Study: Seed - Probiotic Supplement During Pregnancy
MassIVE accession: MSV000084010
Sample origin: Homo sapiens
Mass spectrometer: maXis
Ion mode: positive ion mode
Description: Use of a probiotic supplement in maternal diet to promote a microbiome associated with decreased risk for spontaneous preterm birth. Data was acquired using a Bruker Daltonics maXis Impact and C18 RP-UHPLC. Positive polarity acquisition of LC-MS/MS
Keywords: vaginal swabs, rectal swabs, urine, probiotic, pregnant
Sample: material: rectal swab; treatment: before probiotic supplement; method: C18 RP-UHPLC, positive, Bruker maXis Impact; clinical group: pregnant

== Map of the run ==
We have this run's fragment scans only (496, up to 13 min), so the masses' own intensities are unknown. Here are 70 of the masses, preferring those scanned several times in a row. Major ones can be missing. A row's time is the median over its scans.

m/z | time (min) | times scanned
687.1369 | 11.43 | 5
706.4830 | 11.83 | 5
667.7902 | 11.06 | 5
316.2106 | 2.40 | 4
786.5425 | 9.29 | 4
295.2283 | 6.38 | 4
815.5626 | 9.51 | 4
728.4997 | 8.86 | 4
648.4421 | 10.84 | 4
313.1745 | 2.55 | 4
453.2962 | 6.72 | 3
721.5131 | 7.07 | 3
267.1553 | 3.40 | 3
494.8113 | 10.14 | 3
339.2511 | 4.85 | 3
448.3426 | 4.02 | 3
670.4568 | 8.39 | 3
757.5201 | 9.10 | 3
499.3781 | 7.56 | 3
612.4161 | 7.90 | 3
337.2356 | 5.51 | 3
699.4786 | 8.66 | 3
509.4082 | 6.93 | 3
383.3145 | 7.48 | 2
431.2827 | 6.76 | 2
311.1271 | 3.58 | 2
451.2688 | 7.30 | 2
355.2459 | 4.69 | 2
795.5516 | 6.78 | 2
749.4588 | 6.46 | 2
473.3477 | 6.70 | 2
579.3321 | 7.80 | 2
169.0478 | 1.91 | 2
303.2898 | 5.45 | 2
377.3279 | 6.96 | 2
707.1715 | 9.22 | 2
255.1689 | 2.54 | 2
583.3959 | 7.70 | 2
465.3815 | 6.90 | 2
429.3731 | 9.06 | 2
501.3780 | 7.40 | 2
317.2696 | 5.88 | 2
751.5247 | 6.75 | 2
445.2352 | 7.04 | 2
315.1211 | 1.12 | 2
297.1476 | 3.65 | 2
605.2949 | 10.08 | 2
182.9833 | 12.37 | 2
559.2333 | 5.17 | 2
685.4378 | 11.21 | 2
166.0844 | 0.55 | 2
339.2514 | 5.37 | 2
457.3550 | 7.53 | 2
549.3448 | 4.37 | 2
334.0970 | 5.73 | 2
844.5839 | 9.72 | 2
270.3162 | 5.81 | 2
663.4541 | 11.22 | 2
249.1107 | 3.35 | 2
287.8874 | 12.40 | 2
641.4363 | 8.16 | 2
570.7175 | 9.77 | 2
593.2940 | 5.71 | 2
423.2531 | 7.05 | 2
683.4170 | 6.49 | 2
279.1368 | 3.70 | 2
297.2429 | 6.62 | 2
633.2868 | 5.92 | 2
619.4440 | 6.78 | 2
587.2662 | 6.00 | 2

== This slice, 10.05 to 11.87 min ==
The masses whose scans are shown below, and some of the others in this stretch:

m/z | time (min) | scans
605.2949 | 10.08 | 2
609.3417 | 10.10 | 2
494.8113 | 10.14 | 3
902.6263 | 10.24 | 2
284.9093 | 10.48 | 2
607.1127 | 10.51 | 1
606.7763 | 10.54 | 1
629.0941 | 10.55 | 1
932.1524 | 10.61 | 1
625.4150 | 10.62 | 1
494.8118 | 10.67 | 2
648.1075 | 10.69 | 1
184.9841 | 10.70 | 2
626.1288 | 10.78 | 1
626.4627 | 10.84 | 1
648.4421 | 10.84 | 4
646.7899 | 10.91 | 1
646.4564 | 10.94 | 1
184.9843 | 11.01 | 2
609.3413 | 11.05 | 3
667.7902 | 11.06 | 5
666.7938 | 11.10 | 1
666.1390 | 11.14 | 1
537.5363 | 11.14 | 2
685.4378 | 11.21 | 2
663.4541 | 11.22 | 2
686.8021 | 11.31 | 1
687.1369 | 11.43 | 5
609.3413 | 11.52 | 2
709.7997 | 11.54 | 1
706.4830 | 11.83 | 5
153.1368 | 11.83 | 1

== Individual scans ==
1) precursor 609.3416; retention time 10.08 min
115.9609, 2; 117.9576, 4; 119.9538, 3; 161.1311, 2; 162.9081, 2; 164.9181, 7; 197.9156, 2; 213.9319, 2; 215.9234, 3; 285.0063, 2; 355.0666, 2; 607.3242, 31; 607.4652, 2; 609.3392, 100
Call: Ion formula probably C34H50NaO8+. This scan alone may not settle the call.

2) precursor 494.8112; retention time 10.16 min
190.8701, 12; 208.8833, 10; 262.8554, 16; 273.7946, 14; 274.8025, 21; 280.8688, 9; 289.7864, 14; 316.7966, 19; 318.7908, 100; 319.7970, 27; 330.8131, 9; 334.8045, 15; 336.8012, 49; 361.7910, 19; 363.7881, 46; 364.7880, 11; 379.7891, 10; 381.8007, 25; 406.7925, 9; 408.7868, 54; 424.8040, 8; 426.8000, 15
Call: Likely inorganic or metal-containing ion. (p = 0.80)

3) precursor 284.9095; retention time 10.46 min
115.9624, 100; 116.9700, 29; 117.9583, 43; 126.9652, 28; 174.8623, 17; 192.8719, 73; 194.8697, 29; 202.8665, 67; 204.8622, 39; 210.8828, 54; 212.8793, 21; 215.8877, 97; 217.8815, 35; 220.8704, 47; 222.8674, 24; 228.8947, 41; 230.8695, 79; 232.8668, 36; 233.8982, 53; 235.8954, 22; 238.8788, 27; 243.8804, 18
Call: Likely inorganic or metal-containing ion. (p = 0.80)

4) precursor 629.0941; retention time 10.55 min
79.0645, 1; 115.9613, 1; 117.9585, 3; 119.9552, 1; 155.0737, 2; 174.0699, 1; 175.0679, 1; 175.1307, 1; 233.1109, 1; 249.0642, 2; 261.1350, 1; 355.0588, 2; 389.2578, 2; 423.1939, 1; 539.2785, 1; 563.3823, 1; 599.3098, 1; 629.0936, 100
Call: Likely siloxane background ion. This scan alone may not settle the call. (p = 0.93)

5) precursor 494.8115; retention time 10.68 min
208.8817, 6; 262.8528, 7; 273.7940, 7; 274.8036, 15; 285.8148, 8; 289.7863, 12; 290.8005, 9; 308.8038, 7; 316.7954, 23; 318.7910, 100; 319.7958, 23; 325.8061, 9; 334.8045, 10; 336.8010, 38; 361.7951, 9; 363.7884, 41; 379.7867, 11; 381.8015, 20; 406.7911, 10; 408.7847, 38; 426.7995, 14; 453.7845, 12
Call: Likely inorganic or metal-containing ion. (p = 0.80)

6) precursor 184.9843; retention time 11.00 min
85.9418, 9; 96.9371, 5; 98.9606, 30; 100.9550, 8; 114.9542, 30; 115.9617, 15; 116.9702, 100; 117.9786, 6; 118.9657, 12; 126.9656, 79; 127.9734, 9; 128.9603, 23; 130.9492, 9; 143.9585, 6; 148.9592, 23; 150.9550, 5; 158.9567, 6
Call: Likely inorganic or metal-containing ion. (p = 0.80)

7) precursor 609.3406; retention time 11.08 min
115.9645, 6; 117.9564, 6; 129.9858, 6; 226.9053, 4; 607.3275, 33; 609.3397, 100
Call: Ion formula probably C34H50NaO8+. This scan alone may not settle the call.

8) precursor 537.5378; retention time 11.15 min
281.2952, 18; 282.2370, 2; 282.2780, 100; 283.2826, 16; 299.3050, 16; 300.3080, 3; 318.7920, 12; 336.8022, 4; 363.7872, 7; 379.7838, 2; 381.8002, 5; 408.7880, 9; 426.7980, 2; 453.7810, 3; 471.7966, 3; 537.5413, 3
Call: [M+H]+ of C34H68N2O2; a weak lead is N-[2-(hexadecanoylamino)ethyl]hexadecanamide, CCCCCCCCCCCCCCCC(=O)NCCNC(=O)CCCCCCCCCCCCCCC or something close to it. (p = 0.66). Likely class: Fatty Acyls.
Peak assignments: 281.2952 C18H37N2+; 282.2780 C18H36NO+; 299.3050 C18H39N2O+

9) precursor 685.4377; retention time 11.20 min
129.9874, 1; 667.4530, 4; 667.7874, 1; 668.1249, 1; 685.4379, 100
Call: Ion formula probably C42H63NaO4P+. Another ion of the same compound would help confirm this.

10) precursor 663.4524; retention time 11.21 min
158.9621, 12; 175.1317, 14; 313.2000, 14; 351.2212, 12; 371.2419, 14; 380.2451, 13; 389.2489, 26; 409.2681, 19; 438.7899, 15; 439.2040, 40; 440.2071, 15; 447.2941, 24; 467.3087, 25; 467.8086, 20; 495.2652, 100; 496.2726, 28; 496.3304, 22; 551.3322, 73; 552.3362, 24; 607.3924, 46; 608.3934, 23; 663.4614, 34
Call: [M+H]+ of C42H63O4P, probably Tris(2,4-di-tert-butylphenyl)phosphate, CC(C)(C)c1ccc(OP(=O)(Oc2ccc(C(C)(C)C)cc2C(C)(C)C)Oc2ccc(C(C)(C)C)cc2C(C)(C)C)c(C(C)(C)C)c1. (p = 0.79).
Peak assignments: 439.2040 C26H32O4P+; 447.2941 C27H44O3P+; 495.2652 C30H40O4P+; 607.3924 C38H56O4P+ (C4H8 lost)
Possible structures for C42H63O4P [M+H]+ (probability): Tris(2,4-di-tert-butylphenyl)phosphate, CC(C)(C)c1ccc(OP(=O)(Oc2ccc(C(C)(C)C)cc2C(C)(C)C)Oc2ccc(C(C)(C)C)cc2C(C)(C)C)c(C(C)(C)C)c1: 0.79; not listed: 0.21

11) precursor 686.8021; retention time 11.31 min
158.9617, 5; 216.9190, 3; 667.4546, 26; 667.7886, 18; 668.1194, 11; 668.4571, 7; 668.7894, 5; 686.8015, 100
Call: Likely inorganic or metal-containing ion. This scan alone may not settle the call. (p = 0.76)

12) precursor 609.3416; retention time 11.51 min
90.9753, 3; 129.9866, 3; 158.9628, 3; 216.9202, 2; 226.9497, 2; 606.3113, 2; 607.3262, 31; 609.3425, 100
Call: Ion formula probably C34H50NaO8+. This scan alone may not settle the call.

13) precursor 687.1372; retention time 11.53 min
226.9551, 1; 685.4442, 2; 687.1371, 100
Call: Likely inorganic or metal-containing ion. This scan alone may not settle the call. (p = 0.76)

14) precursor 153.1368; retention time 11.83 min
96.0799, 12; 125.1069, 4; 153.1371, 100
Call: Ion formula C7H18N2Na+; adduct and structure open. This scan alone may not settle the call.

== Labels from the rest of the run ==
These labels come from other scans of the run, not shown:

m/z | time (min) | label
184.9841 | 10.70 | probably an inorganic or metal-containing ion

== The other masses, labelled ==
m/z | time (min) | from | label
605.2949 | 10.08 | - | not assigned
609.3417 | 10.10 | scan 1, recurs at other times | tentatively C34H50NaO8+ (perhaps background, or a peak's tail)
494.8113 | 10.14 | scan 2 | probably an inorganic or metal-containing ion
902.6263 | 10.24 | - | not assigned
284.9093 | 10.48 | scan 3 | probably an inorganic or metal-containing ion
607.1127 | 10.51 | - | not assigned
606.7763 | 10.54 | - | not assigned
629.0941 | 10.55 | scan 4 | probably a siloxane background ion
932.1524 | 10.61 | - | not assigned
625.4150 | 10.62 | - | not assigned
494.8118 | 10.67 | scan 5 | probably an inorganic or metal-containing ion
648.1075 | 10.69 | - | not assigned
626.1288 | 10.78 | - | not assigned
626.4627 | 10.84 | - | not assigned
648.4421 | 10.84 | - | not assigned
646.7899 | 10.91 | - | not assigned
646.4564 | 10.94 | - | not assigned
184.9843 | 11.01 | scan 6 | probably an inorganic or metal-containing ion
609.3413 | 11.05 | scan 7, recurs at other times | tentatively C34H50NaO8+ (perhaps background, or a peak's tail)
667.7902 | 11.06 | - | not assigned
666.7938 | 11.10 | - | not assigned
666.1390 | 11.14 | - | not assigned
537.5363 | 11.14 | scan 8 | tentatively N-[2-(hexadecanoylamino)ethyl]hexadecanamide or an isomer, C34H68N2O2 [M+H]+, usually a lab contaminant
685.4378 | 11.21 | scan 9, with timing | probably [M+Na]+ of the molecule that gives 663.4541 (likely Tris(2,4-di-tert-butylphenyl)phosphate), usually a lab contaminant
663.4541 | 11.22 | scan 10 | likely Tris(2,4-di-tert-butylphenyl)phosphate, C42H63O4P [M+H]+, usually a lab contaminant
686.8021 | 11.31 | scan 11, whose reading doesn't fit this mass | not assigned
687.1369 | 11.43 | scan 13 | probably an inorganic or metal-containing ion
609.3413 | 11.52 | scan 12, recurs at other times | tentatively C34H50NaO8+ (perhaps background, or a peak's tail)
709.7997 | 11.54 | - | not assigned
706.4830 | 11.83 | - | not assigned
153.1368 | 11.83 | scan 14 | probably C7H18N2Na+

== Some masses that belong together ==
- At 11.22 min, 2 masses probably come from one molecule, likely Tris(2,4-di-tert-butylphenyl)phosphate (C42H63O4P), usually a lab contaminant: 663.4541 [M+H]+ and 685.4378 [M+Na]+.